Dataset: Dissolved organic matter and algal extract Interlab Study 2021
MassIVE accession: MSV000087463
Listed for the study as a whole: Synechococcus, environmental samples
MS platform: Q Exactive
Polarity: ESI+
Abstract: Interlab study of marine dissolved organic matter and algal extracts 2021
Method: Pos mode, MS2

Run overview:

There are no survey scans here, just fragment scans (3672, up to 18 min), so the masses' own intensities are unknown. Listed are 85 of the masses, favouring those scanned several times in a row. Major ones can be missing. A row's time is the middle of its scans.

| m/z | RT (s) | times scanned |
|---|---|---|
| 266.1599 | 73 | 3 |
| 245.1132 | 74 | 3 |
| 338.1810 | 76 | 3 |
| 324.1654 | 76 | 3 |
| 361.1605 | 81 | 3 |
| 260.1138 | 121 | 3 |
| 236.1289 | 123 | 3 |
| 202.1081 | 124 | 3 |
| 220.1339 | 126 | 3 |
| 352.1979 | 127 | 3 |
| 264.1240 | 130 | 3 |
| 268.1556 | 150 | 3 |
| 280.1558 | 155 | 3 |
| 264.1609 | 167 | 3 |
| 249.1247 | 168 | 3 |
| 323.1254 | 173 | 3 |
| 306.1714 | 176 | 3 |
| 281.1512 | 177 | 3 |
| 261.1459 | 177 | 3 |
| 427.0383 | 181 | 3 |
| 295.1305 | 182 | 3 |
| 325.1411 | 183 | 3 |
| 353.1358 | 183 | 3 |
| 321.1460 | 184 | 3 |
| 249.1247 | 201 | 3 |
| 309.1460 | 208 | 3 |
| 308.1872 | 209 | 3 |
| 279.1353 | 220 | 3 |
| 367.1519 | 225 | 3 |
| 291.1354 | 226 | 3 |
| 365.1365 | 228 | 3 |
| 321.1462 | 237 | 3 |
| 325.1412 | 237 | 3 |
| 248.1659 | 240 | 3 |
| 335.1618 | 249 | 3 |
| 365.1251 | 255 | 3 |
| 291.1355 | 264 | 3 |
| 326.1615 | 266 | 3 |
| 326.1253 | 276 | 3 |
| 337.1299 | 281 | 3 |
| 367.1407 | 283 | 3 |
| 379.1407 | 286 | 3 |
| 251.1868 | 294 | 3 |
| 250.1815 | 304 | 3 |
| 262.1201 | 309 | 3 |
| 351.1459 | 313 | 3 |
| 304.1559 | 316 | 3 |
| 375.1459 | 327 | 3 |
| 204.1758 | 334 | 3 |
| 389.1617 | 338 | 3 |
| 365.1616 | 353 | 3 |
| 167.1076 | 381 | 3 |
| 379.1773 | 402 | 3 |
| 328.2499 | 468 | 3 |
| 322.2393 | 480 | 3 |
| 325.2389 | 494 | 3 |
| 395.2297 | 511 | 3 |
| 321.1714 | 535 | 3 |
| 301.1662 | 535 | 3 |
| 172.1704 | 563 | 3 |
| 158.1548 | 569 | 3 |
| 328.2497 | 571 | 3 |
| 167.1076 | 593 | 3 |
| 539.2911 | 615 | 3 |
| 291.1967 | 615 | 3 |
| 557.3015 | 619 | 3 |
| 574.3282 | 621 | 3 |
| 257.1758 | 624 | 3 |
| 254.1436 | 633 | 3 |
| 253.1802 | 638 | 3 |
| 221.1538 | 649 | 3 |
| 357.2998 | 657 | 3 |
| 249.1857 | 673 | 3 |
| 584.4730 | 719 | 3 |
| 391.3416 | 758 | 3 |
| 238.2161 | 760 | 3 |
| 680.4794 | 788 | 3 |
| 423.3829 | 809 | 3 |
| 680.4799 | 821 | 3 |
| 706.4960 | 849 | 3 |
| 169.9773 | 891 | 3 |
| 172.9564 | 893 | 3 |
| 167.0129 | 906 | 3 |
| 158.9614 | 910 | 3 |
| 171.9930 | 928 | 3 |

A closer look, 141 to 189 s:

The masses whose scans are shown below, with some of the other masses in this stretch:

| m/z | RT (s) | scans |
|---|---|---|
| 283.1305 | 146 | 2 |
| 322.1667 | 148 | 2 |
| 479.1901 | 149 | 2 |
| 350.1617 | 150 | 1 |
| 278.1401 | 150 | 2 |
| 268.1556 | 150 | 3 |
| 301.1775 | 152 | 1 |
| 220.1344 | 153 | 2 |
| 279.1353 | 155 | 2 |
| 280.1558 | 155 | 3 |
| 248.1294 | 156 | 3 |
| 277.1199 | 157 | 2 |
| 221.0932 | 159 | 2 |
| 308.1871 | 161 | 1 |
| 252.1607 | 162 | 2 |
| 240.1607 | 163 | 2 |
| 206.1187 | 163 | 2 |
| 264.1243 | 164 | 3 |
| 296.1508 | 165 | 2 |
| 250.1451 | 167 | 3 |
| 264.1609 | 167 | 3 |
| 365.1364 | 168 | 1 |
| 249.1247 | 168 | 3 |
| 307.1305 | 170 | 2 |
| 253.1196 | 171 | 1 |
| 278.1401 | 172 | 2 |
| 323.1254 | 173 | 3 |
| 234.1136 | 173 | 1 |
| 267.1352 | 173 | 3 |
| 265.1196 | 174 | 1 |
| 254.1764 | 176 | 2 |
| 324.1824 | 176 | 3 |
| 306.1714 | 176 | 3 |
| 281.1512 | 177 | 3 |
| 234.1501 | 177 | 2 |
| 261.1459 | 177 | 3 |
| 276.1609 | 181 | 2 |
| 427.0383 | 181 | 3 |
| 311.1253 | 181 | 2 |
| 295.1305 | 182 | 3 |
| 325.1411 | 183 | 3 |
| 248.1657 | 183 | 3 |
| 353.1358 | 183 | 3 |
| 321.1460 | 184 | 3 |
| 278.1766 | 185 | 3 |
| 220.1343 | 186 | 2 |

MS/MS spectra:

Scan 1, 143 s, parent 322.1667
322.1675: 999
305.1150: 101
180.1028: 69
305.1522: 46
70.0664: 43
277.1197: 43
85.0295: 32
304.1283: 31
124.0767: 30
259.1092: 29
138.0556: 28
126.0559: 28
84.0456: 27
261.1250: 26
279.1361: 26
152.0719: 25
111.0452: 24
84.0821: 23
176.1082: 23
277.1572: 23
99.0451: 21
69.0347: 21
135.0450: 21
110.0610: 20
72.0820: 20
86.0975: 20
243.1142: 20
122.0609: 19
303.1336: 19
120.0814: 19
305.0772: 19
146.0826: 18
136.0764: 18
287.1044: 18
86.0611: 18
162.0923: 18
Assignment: Best ion formula, uncertain: C17H24NO5+. The call may need more than this one scan.
Peak formulas, by exact mass:
- 69.0347 C4H5O+
- 70.0664 C4H8N+
- 72.0820 C4H10N+
- 84.0456 C4H6NO+
- 84.0821 C5H10N+
- 85.0295 C4H5O2+
- 86.0611 C4H8NO+
- 86.0975 C5H12N+
- 99.0451 C5H7O2+
- 110.0610 C6H8NO+
- 111.0452 C6H7O2+
- 120.0814 C8H10N+
- 122.0609 C7H8NO+
- 124.0767 C7H10NO+ loss of C10H14O4
- 126.0559 C6H8NO2+ loss of C11H16O3
- 135.0450 C8H7O2+ loss of C9H17NO3
- 136.0764 C8H10NO+ loss of C9H14O4
- 138.0556 C7H8NO2+ loss of C10H16O3
- 146.0826 C6H12NO3+ loss of C11H12O2
- 152.0719 C8H10NO2+ loss of C9H14O3
- 162.0923 C10H12NO+ loss of C7H12O4
- 176.1082 C11H14NO+ loss of C6H10O4
- 180.1028 C10H14NO2+ loss of C7H10O3
- 322.1675 precursor

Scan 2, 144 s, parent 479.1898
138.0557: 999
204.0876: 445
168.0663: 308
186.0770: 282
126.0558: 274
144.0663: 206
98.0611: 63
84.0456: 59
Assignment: [M+H-H2O]+ of C19H32N2O13; probably (NAG)(NAM)-None, CC(=O)NC1C(OC2C(CO)OC(O)C(NC(C)=O)C2OC(C)C(=O)O)OC(CO)C(O)C1O or a near isomer.
Peak formulas, by exact mass:
- 84.0456 C4H6NO+
- 98.0611 C5H8NO+
- 126.0558 C6H8NO2+
- 138.0557 C7H8NO2+
- 144.0663 C6H10NO3+
- 168.0663 C8H10NO3+
- 186.0770 C8H12NO4+
- 204.0876 C8H14NO5+
Candidates, with the chance of each:
- (NAG)(NAM)-None, CC(=O)NC1C(OC2C(CO)OC(O)C(NC(C)=O)C2OC(C)C(=O)O)OC(CO)C(O)C1O as [M+H-H2O]+: 48%
- (NAG)(anNAM)-None, CC(=O)NC1C(OC2C3COC(O3)C(NC(C)=O)C2OC(C)C(=O)O)OC(CO)C(O)C1O as [M+H]+: 7%
- beta-MurNAc-(1->4)-GlcpNAc, CC(=O)NC1C(O)OC(CO)C(OC2OC(CO)C(O)C(OC(C)C(=O)O)C2NC(C)=O)C1O as [M+H-H2O]+: 7%
- CC(=O)NC1C(OC(=O)C(C)OC2C(O)C(CO)OC(O)C2NC(C)=O)OC(CO)C(O)C1O as [M+H-H2O]+: 3%
- none of these: 35%

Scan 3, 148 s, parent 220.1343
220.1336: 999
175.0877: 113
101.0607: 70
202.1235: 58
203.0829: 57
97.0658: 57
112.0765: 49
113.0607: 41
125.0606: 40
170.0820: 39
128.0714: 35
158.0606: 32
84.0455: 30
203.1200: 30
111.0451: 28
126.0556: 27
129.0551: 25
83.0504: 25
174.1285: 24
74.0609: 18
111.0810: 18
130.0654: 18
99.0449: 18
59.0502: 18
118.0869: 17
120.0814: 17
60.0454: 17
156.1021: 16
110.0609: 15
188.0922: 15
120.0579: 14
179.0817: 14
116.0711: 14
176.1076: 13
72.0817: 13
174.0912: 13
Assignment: Ion C13H18NO2+, likely [M+H]+ of C13H17NO2; structure open.
Peak formulas, by exact mass:
- 59.0502 C3H7O+ loss of C10H11NO
- 60.0454 C2H6NO+ loss of C11H12O
- 72.0817 C4H10N+ loss of C9H8O2
- 74.0609 C3H8NO+ loss of C10H10O
- 83.0504 C5H7O+ loss of C8H11NO
- 84.0455 C4H6NO+ loss of C9H12O
- 97.0658 C6H9O+ loss of C7H9NO
- 99.0449 C5H7O2+ loss of C8H11N
- 101.0607 C5H9O2+ loss of C8H9N
- 110.0609 C6H8NO+ loss of C7H10O
- 111.0451 C6H7O2+ loss of C7H11N
- 111.0810 C7H11O+ loss of C6H7NO
- 112.0765 C6H10NO+ loss of C7H8O
- 113.0607 C6H9O2+ loss of C7H9N
- 116.0711 C5H10NO2+ loss of C8H8
- 118.0869 C5H12NO2+ loss of C8H6
- 120.0579 C8H8O+•
- 120.0814 C8H10N+ loss of C5H8O2
- 125.0606 C7H9O2+ loss of C6H9N
- 126.0556 C6H8NO2+ loss of C7H10
- 128.0714 C6H10NO2+ loss of C7H8
- 130.0654 C9H8N+ loss of C4H10O2
- 156.1021 C8H14NO2+ loss of C5H4
- 158.0606 C10H8NO+
- 174.1285 C12H16N+ loss of CH2O2
- 176.1076 C11H14NO+ loss of C2H4O
- 202.1235 C13H16NO+ loss of H2O
- 220.1336 precursor

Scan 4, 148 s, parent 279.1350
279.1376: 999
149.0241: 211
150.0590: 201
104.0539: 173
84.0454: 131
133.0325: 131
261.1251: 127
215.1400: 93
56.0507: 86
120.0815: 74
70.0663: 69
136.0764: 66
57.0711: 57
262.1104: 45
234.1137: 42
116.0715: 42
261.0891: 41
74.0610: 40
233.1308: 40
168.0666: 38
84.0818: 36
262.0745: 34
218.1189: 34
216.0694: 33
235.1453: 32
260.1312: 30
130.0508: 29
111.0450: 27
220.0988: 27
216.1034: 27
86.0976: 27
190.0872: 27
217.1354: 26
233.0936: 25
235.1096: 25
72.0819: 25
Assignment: Ion C14H19N2O4+, likely [M+H]+ of C14H18N2O4; structure open.
Peak formulas, by exact mass:
- 56.0507 C3H6N+
- 57.0711 C4H9+
- 70.0663 C4H8N+
- 72.0819 C4H10N+
- 74.0610 C3H8NO+
- 84.0454 C4H6NO+ loss of C10H13NO3
- 84.0818 C5H10N+ loss of C9H9NO4
- 86.0976 C5H12N+ loss of C9H7NO4
- 111.0450 C6H7O2+ loss of C8H12N2O2
- 116.0715 C5H10NO2+ loss of C9H9NO2
- 120.0815 C8H10N+ loss of C6H9NO4
- 130.0508 C5H8NO3+ loss of C9H11NO
- 136.0764 C8H10NO+ loss of C6H9NO3
- 149.0241 C8H5O3+ loss of C6H14N2O
- 168.0666 C8H10NO3+ loss of C6H9NO
- 190.0872 C11H12NO2+ loss of C3H7NO2
- 216.1034 C13H14NO2+ loss of CH5NO2
- 217.1354 C13H17N2O+ loss of CH2O3
- 218.1189 C13H16NO2+ loss of CH3NO2
- 220.0988 C12H14NO3+ loss of C2H5NO
- 233.0936 C12H13N2O3+ loss of C2H6O
- 233.1308 C13H17N2O2+ loss of CH2O2
- 234.1137 C13H16NO3+ loss of CH3NO
- 235.1096 C12H15N2O3+ loss of C2H4O
- 235.1453 C13H19N2O2+ loss of CO2
- 261.1251 C14H17N2O3+ loss of H2O
- 262.1104 C14H16NO4+ loss of NH3
- 279.1376 precursor

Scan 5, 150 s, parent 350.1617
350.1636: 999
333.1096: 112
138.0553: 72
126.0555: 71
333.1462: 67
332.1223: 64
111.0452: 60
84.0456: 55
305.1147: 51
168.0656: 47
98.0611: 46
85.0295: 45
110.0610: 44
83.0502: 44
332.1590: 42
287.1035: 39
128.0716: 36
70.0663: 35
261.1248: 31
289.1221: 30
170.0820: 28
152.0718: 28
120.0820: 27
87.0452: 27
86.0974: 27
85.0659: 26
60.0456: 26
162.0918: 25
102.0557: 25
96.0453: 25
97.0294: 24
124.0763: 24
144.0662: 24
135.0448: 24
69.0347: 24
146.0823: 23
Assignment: Best ion formula, uncertain: C18H24NO6+. The call may need more than this one scan.
Peak formulas, by exact mass:
- 60.0456 C2H6NO+
- 69.0347 C4H5O+
- 70.0663 C4H8N+
- 83.0502 C5H7O+
- 84.0456 C4H6NO+
- 85.0295 C4H5O2+
- 85.0659 C5H9O+
- 86.0974 C5H12N+
- 87.0452 C4H7O2+
- 96.0453 C5H6NO+
- 97.0294 C5H5O2+
- 98.0611 C5H8NO+
- 102.0557 C4H8NO2+
- 110.0610 C6H8NO+
- 111.0452 C6H7O2+
- 120.0820 C8H10N+
- 124.0763 C7H10NO+
- 126.0555 C6H8NO2+
- 128.0716 C6H10NO2+
- 135.0448 C8H7O2+
- 138.0553 C7H8NO2+
- 144.0662 C6H10NO3+
- 146.0823 C6H12NO3+
- 152.0718 C8H10NO2+ loss of C10H14O4
- 162.0918 C10H12NO+ loss of C8H12O5
- 168.0656 C8H10NO3+ loss of C10H14O3
- 170.0820 C8H12NO3+ loss of C10H12O3
- 350.1636 precursor

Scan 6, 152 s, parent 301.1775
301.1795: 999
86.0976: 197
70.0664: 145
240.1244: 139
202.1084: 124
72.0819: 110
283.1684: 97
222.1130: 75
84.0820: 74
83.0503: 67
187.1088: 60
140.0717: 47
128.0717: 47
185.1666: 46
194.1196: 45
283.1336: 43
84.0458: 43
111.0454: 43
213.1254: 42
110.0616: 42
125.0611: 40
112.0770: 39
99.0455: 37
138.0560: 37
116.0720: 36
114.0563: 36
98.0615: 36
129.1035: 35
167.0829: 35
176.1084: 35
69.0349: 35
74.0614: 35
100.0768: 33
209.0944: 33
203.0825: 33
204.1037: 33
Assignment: Best ion formula, uncertain: C14H25N2O5+. The call may need more than this one scan.
Peak formulas, by exact mass:
- 69.0349 C4H5O+
- 70.0664 C4H8N+
- 72.0819 C4H10N+
- 74.0614 C3H8NO+
- 83.0503 C5H7O+
- 84.0458 C4H6NO+
- 84.0820 C5H10N+
- 86.0976 C5H12N+
- 98.0615 C5H8NO+
- 99.0455 C5H7O2+
- 100.0768 C5H10NO+
- 110.0616 C6H8NO+ loss of C8H17NO4
- 111.0454 C6H7O2+ loss of C8H18N2O3
- 112.0770 C6H10NO+ loss of C8H15NO4
- 114.0563 C5H8NO2+ loss of C9H17NO3
- 116.0720 C5H10NO2+ loss of C9H15NO3
- 125.0611 C7H9O2+ loss of C7H16N2O3
- 128.0717 C6H10NO2+ loss of C8H15NO3
- 129.1035 C6H13N2O+ loss of C8H12O4
- 138.0560 C7H8NO2+ loss of C7H17NO3
- 140.0717 C7H10NO2+ loss of C7H15NO3
- 167.0829 C8H11N2O2+ loss of C6H14O3
- 176.1084 C11H14NO+
- 185.1666 C10H21N2O+ loss of C4H4O4
- 187.1088 C8H15N2O3+ loss of C6H10O2
- 194.1196 C11H16NO2+ loss of C3H9NO3
- 202.1084 C9H16NO4+ loss of C5H9NO
- 203.0825 C11H11N2O2+
- 204.1037 C12H14NO2+
- 213.1254 C10H17N2O3+ loss of C4H8O2
- 222.1130 C12H16NO3+
- 240.1244 C12H18NO4+ loss of C2H7NO
- 283.1684 C14H23N2O4+ loss of H2O
- 301.1795 precursor

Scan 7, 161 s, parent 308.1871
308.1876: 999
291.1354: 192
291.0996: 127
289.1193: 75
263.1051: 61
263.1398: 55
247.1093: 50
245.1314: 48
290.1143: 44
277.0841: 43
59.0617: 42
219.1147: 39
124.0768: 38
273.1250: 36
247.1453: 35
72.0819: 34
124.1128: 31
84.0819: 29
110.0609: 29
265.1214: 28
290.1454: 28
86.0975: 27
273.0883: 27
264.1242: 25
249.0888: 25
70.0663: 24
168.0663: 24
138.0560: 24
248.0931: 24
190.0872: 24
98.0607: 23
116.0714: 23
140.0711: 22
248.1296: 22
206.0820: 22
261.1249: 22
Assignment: Low-mass fragments fit 138.0560 C7H8NO2+, 124.1128 C8H14N+, 124.0768 C7H10NO+, 116.0714 C5H10NO2+, 110.0609 C6H8NO+, 86.0975 C5H12N+, 84.0819 C5H10N+, 72.0819 C4H10N+, 70.0663 C4H8N+, 59.0617 C2H7N2+.

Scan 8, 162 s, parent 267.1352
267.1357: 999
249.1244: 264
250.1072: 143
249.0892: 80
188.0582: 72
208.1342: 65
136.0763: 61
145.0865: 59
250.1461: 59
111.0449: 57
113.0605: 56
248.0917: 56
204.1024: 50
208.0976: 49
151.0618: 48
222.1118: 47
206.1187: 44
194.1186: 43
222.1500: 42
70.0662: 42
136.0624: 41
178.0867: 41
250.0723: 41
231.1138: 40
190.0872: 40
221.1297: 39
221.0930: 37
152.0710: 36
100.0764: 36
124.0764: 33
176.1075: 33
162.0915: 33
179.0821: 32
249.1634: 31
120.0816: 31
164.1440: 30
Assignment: Ion C13H19N2O4+, likely [M+H]+ of C13H18N2O4; structure open.
Peak formulas, by exact mass:
- 70.0662 C4H8N+ loss of C9H11NO4
- 100.0764 C5H10NO+ loss of C8H9NO3
- 111.0449 C6H7O2+ loss of C7H12N2O2
- 113.0605 C6H9O2+ loss of C7H10N2O2
- 120.0816 C8H10N+ loss of C5H9NO4
- 124.0764 C7H10NO+ loss of C6H9NO3
- 136.0763 C8H10NO+ loss of C5H9NO3
- 145.0865 C7H13O3+ loss of C6H6N2O
- 152.0710 C8H10NO2+ loss of C5H9NO2
- 162.0915 C10H12NO+ loss of C3H7NO3
- 164.1440 C11H18N+ loss of C2HNO4
- 176.1075 C11H14NO+ loss of C2H5NO3
- 178.0867 C10H12NO2+ loss of C3H7NO2
- 179.0821 C9H11N2O2+ loss of C4H8O2
- 188.0582 C10H8N2O2+•
- 190.0872 C11H12NO2+ loss of C2H7NO2
- 194.1186 C11H16NO2+ loss of C2H3NO2
- 204.1024 C12H14NO2+ loss of CH5NO2
- 206.1187 C12H16NO2+ loss of CH3NO2
- 208.0976 C11H14NO3+ loss of C2H5NO
- 208.1342 C12H18NO2+ loss of CHNO2
- 221.0930 C11H13N2O3+ loss of C2H6O
- 221.1297 C12H17N2O2+ loss of CH2O2
- 231.1138 C13H15N2O2+ loss of 2 H2O
- 249.1244 C13H17N2O3+ loss of H2O
- 267.1357 precursor

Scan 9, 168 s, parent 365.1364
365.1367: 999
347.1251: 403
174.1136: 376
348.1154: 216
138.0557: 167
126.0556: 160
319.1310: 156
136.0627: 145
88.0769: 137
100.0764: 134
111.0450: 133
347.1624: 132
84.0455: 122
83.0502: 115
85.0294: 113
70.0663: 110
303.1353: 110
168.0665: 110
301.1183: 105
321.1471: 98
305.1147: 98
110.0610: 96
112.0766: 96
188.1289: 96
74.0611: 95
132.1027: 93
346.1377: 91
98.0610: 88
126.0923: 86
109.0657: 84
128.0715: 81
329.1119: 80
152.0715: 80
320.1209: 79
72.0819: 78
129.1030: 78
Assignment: Best ion formula, uncertain: C17H21N2O7+.
Peak formulas, by exact mass:
- 70.0663 C4H8N+
- 72.0819 C4H10N+
- 74.0611 C3H8NO+
- 83.0502 C5H7O+
- 84.0455 C4H6NO+
- 85.0294 C4H5O2+
- 88.0769 C4H10NO+
- 98.0610 C5H8NO+
- 100.0764 C5H10NO+
- 109.0657 C7H9O+
- 110.0610 C6H8NO+
- 111.0450 C6H7O2+
- 112.0766 C6H10NO+
- 126.0556 C6H8NO2+
- 126.0923 C7H12NO+
- 128.0715 C6H10NO2+
- 129.1030 C6H13N2O+
- 132.1027 C6H14NO2+
- 138.0557 C7H8NO2+
- 152.0715 C8H10NO2+
- 168.0665 C8H10NO3+ loss of C9H11NO4
- 174.1136 C8H16NO3+ loss of C9H5NO4
- 301.1183 C16H17N2O4+ loss of CH2O2 + H2O
- 303.1353 C16H19N2O4+ loss of CH2O3
- 305.1147 C15H17N2O5+ loss of C2H4O2
- 319.1310 C16H19N2O5+ loss of CH2O2
- 321.1471 C16H21N2O5+ loss of CO2
- 347.1251 C17H19N2O6+ loss of H2O
- 365.1367 precursor

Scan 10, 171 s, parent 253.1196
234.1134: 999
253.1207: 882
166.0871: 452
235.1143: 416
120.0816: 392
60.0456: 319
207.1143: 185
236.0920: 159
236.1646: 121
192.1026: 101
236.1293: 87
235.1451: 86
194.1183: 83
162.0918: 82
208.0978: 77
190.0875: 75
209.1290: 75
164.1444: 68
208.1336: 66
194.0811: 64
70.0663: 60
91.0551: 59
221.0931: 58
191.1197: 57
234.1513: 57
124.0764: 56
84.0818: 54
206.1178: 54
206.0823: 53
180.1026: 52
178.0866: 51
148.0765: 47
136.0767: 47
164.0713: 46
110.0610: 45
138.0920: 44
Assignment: Ion formula C12H17N2O4+; adduct and structure open. Likely class: Carboxylic acids and derivatives.
Peak formulas, by exact mass:
- 60.0456 C2H6NO+ loss of C10H11NO3
- 70.0663 C4H8N+ loss of C8H9NO4
- 84.0818 C5H10N+ loss of C7H7NO4
- 91.0551 C7H7+ loss of C5H10N2O4
- 110.0610 C6H8NO+ loss of C6H9NO3
- 120.0816 C8H10N+ loss of C4H7NO4
- 124.0764 C7H10NO+ loss of C5H7NO3
- 136.0767 C8H10NO+ loss of C4H7NO3
- 138.0920 C8H12NO+ loss of C4H5NO3
- 148.0765 C9H10NO+ loss of C3H7NO3
- 162.0918 C10H12NO+ loss of C2H5NO3
- 164.0713 C9H10NO2+ loss of C3H7NO2
- 166.0871 C9H12NO2+ loss of C3H5NO2
- 178.0866 C10H12NO2+ loss of C2H5NO2
- 180.1026 C10H14NO2+ loss of C2H3NO2
- 190.0875 C11H12NO2+ loss of CH5NO2
- 191.1197 C11H15N2O+ loss of CH2O3
- 192.1026 C11H14NO2+ loss of CH3NO2
- 194.1183 C11H16NO2+ loss of CHNO2
- 206.0823 C11H12NO3+ loss of CH5NO
- 207.1143 C11H15N2O2+ loss of CH2O2
- 208.0978 C11H14NO3+ loss of CH3NO
- 209.1290 C11H17N2O2+ loss of CO2
- 221.0931 C11H13N2O3+ loss of CH4O
- 236.0920 C12H14NO4+ loss of NH3
- 253.1207 precursor

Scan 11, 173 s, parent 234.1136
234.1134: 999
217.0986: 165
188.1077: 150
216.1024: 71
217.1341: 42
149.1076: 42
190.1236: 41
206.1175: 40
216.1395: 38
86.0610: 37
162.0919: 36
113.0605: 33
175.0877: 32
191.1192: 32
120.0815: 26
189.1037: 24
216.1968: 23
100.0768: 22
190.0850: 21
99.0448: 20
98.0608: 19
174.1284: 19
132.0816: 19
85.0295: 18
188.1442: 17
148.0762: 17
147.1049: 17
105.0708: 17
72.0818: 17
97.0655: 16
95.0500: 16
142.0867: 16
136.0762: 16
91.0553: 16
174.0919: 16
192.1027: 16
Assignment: Ion formula C13H16NO3+; adduct and structure open.
Peak formulas, by exact mass:
- 72.0818 C4H10N+ loss of C9H6O3
- 85.0295 C4H5O2+ loss of C9H11NO
- 86.0610 C4H8NO+ loss of C9H8O2
- 91.0553 C7H7+ loss of C6H9NO3
- 95.0500 C6H7O+ loss of C7H9NO2
- 97.0655 C6H9O+ loss of C7H7NO2
- 98.0608 C5H8NO+ loss of C8H8O2
- 99.0448 C5H7O2+ loss of C8H9NO
- 100.0768 C5H10NO+ loss of C8H6O2
- 105.0708 C8H9+ loss of C5H7NO3
- 113.0605 C6H9O2+ loss of C7H7NO
- 120.0815 C8H10N+ loss of C5H6O3
- 132.0816 C9H10N+ loss of C4H6O3
- 136.0762 C8H10NO+ loss of C5H6O2
- 142.0867 C7H12NO2+ loss of C6H4O
- 147.1049 C10H13N+•
- 148.0762 C9H10NO+ loss of C4H6O2
- 162.0919 C10H12NO+ loss of C3H4O2
- 174.0919 C11H12NO+ loss of C2H4O2
- 188.1077 C12H14NO+ loss of CH2O2
- 190.1236 C12H16NO+ loss of CO2
- 192.1027 C11H14NO2+ loss of C2H2O
- 206.1175 C12H16NO2+ loss of CO
- 216.1024 C13H14NO2+ loss of H2O
- 234.1134 precursor

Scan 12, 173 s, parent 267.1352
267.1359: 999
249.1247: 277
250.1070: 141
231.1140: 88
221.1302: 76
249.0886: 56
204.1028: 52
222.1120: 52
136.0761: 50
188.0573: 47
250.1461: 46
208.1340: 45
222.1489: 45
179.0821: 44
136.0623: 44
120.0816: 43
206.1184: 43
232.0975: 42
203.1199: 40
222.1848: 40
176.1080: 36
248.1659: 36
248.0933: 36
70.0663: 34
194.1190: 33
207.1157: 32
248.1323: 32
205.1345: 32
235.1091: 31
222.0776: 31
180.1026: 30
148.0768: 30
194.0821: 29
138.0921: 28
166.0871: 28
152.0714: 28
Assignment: Ion formula C13H19N2O4+; adduct and structure open.
Peak formulas, by exact mass:
- 70.0663 C4H8N+ loss of C9H11NO4
- 120.0816 C8H10N+ loss of C5H9NO4
- 136.0761 C8H10NO+ loss of C5H9NO3
- 138.0921 C8H12NO+ loss of C5H7NO3
- 148.0768 C9H10NO+ loss of C4H9NO3
- 152.0714 C8H10NO2+ loss of C5H9NO2
- 166.0871 C9H12NO2+ loss of C4H7NO2
- 176.1080 C11H14NO+ loss of C2H5NO3
- 179.0821 C9H11N2O2+ loss of C4H8O2
- 180.1026 C10H14NO2+ loss of C3H5NO2
- 194.0821 C10H12NO3+ loss of C3H7NO
- 194.1190 C11H16NO2+ loss of C2H3NO2
- 203.1199 C12H15N2O+ loss of CH2O2 + H2O
- 204.1028 C12H14NO2+ loss of CH5NO2
- 205.1345 C12H17N2O+ loss of CH2O3
- 206.1184 C12H16NO2+ loss of CH3NO2
- 208.1340 C12H18NO2+ loss of CHNO2
- 221.1302 C12H17N2O2+ loss of CH2O2
- 222.0776 C11H12NO4+ loss of C2H7N
- 231.1140 C13H15N2O2+ loss of 2 H2O
- 232.0975 C13H14NO3+ loss of H2O + NH3
- 235.1091 C12H15N2O3+ loss of CH4O
- 249.1247 C13H17N2O3+ loss of H2O
- 267.1359 precursor

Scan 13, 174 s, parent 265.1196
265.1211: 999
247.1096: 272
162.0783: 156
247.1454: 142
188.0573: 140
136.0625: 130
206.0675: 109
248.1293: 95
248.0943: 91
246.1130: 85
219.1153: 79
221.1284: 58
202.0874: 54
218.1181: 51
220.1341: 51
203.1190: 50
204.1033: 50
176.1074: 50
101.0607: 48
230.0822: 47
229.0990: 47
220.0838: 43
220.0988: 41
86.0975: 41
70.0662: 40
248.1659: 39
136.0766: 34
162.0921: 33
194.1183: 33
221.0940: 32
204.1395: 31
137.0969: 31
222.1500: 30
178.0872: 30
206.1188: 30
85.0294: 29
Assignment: Ion formula C13H17N2O4+; adduct and structure open.
Peak formulas, by exact mass:
- 70.0662 C4H8N+ loss of C9H9NO4
- 85.0294 C4H5O2+ loss of C9H12N2O2
- 86.0975 C5H12N+ loss of C8H5NO4
- 101.0607 C5H9O2+ loss of C8H8N2O2
- 136.0766 C8H10NO+ loss of C5H7NO3
- 137.0969 C9H13O+ loss of C4H4N2O3
- 162.0921 C10H12NO+ loss of C3H5NO3
- 176.1074 C11H14NO+ loss of C2H3NO3
- 178.0872 C10H12NO2+ loss of C3H5NO2
- 194.1183 C11H16NO2+ loss of C2HNO2
- 202.0874 C12H12NO2+ loss of CH5NO2
- 203.1190 C12H15N2O+ loss of CH2O3
- 204.1033 C12H14NO2+ loss of CH3NO2
- 206.1188 C12H16NO2+ loss of CHNO2
- 219.1153 C12H15N2O2+ loss of CH2O2
- 220.0988 C12H14NO3+ loss of CH3NO
- 221.0940 C11H13N2O3+ loss of C2H4O
- 221.1284 C12H17N2O2+ loss of CO2
- 229.0990 C13H13N2O2+ loss of 2 H2O
- 230.0822 C13H12NO3+ loss of H2O + NH3
- 247.1096 C13H15N2O3+ loss of H2O
- 248.0943 C13H14NO4+ loss of NH3
- 265.1211 precursor

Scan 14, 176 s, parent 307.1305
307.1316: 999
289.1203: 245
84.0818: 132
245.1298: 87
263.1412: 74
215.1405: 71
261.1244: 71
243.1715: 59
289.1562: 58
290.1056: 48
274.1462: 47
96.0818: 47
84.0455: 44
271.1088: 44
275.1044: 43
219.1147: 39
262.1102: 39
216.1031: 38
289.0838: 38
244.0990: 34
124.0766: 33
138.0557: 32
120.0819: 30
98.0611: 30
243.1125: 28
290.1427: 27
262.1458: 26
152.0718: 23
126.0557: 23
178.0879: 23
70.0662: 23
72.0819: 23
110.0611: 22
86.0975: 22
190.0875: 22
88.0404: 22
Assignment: Ion formula C15H19N2O5+; adduct and structure open.
Peak formulas, by exact mass:
- 70.0662 C4H8N+
- 72.0819 C4H10N+
- 84.0455 C4H6NO+
- 84.0818 C5H10N+
- 86.0975 C5H12N+
- 88.0404 C3H6NO2+
- 96.0818 C6H10N+
- 98.0611 C5H8NO+
- 110.0611 C6H8NO+ loss of C9H11NO4
- 120.0819 C8H10N+ loss of C7H9NO5
- 124.0766 C7H10NO+ loss of C8H9NO4
- 126.0557 C6H8NO2+ loss of C9H11NO3
- 138.0557 C7H8NO2+ loss of C8H11NO3
- 152.0718 C8H10NO2+ loss of C7H9NO3
- 178.0879 C10H12NO2+ loss of C5H7NO3
- 190.0875 C11H12NO2+ loss of C4H7NO3
- 216.1031 C13H14NO2+ loss of C2H5NO3
- 219.1147 C12H15N2O2+ loss of C3H4O3
- 243.1125 C11H17NO5+•
- 244.0990 C14H14NO3+ loss of CH5NO2
- 245.1298 C14H17N2O2+ loss of CH2O3
- 261.1244 C14H17N2O3+ loss of CH2O2
- 262.1102 C14H16NO4+ loss of CH3NO
- 263.1412 C14H19N2O3+ loss of CO2
- 271.1088 C15H15N2O3+ loss of 2 H2O
- 275.1044 C14H15N2O4+ loss of CH4O
- 289.1203 C15H17N2O4+ loss of H2O
- 290.1056 C15H16NO5+ loss of NH3
- 307.1316 precursor

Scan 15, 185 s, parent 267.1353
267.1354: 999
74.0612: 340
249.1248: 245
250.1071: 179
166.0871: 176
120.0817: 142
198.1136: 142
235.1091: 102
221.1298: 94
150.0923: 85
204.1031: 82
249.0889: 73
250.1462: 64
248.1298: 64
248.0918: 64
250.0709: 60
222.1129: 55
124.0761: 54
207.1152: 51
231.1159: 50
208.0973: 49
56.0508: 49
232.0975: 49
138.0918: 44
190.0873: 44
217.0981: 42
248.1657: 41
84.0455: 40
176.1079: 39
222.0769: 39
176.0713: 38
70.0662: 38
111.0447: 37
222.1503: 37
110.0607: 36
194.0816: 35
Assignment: [M+H]+ of C13H18N2O4; probably H-Thr-Phe-OH, CC(O)C(N)C(=O)NC(Cc1ccccc1)C(=O)O or a near isomer.
Peak formulas, by exact mass:
- 56.0508 C3H6N+
- 70.0662 C4H8N+ loss of C9H11NO4
- 74.0612 C3H8NO+ loss of C10H11NO3
- 84.0455 C4H6NO+ loss of C9H13NO3
- 110.0607 C6H8NO+ loss of C7H11NO3
- 111.0447 C6H7O2+ loss of C7H12N2O2
- 120.0817 C8H10N+ loss of C5H9NO4
- 124.0761 C7H10NO+ loss of C6H9NO3
- 138.0918 C8H12NO+ loss of C5H7NO3
- 150.0923 C9H12NO+ loss of C4H7NO3
- 166.0871 C9H12NO2+ loss of C4H7NO2
- 176.0713 C10H10NO2+ loss of C3H9NO2
- 176.1079 C11H14NO+ loss of C2H5NO3
- 190.0873 C11H12NO2+ loss of C2H7NO2
- 194.0816 C10H12NO3+ loss of C3H7NO
- 198.1136 C10H16NO3+ loss of C3H3NO
- 204.1031 C12H14NO2+ loss of CH5NO2
- 207.1152 C11H15N2O2+ loss of C2H4O2
- 208.0973 C11H14NO3+ loss of C2H5NO
- 217.0981 C12H13N2O2+
- 221.1298 C12H17N2O2+ loss of CH2O2
- 222.0769 C11H12NO4+ loss of C2H7N
- 222.1129 C12H16NO3+ loss of CH3NO
- 232.0975 C13H14NO3+ loss of H2O + NH3
- 235.1091 C12H15N2O3+ loss of CH4O
- 249.1248 C13H17N2O3+ loss of H2O
- 267.1354 precursor
Candidates for C13H18N2O4 [M+H]+, with the chance of each:
- H-Thr-Phe-OH, CC(O)C(N)C(=O)NC(Cc1ccccc1)C(=O)O: 48%
- none of these: 52%

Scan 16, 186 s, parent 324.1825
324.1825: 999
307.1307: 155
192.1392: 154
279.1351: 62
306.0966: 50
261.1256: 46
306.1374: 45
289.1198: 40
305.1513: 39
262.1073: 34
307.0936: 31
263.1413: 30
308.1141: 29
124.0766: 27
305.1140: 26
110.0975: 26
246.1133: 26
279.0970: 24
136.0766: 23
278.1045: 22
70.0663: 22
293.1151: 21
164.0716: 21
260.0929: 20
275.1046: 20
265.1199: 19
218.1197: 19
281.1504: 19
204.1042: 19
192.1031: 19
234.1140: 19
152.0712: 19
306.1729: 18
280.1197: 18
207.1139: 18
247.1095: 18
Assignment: Best ion formula, uncertain: C17H26NO5+. This ion alone may not settle the call.

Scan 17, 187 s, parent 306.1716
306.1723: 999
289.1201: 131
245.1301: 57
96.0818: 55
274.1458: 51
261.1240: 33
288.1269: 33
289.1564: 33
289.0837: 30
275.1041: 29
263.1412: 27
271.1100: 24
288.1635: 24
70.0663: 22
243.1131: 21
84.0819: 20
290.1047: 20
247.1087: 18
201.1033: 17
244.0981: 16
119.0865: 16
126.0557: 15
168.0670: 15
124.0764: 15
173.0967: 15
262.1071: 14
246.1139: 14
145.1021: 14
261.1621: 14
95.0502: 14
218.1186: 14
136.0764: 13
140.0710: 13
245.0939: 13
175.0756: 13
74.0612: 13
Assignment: Best ion formula, uncertain: C17H24NO4+. This scan alone may not settle the call.

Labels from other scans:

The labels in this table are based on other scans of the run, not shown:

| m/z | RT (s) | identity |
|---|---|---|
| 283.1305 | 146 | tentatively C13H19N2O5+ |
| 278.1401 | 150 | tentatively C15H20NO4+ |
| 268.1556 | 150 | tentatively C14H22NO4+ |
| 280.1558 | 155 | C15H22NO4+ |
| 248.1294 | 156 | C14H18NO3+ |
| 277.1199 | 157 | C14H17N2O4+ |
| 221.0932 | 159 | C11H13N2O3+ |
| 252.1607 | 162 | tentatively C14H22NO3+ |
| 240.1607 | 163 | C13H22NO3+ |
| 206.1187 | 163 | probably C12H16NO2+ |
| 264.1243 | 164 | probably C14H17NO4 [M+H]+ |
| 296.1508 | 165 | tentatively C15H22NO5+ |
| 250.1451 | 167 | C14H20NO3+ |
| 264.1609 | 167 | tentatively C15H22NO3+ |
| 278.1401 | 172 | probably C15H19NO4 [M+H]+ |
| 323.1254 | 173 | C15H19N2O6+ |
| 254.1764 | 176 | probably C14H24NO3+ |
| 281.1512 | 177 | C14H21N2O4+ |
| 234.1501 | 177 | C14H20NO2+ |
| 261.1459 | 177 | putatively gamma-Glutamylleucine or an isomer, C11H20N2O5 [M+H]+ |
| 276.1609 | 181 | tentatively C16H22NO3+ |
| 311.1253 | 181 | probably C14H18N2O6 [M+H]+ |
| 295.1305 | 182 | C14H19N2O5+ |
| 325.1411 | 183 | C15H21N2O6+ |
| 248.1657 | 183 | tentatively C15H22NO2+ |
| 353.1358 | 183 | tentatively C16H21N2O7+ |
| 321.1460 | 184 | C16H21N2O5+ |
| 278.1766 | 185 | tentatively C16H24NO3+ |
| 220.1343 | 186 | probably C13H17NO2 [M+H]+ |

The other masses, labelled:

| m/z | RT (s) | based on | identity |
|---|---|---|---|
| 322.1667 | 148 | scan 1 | tentatively C17H24NO5+ |
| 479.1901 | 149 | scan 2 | likely (NAG)(NAM)-None or an isomer, C19H32N2O13 [M+H-H2O]+ |
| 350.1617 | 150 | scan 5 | tentatively C18H24NO6+ |
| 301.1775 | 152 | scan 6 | tentatively C14H25N2O5+ |
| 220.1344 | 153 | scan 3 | probably C13H17NO2 [M+H]+ |
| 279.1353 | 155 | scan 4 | probably C14H18N2O4 [M+H]+ |
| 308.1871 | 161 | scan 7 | no label |
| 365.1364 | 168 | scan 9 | tentatively C17H21N2O7+ |
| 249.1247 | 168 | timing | probably [M+H-H2O]+ of the molecule that gives 267.1352 (likely H-Thr-Phe-OH or an isomer) |
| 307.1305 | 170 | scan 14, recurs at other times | C15H19N2O5+ (perhaps background, or a peak's tail) |
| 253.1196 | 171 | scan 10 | C12H17N2O4+ |
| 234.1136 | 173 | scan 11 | C13H16NO3+ |
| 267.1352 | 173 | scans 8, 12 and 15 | likely H-Thr-Phe-OH or an isomer, C13H18N2O4 [M+H]+ |
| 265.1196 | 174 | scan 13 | C13H17N2O4+ |
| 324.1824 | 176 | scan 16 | tentatively C17H26NO5+ |
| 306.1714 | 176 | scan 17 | tentatively C17H24NO4+ |
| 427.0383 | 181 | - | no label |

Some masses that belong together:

- At 173 s, 2 masses probably come from one molecule, likely H-Thr-Phe-OH or an isomer (C13H18N2O4): 267.1352 [M+H]+ and 249.1247 [M+H-H2O]+.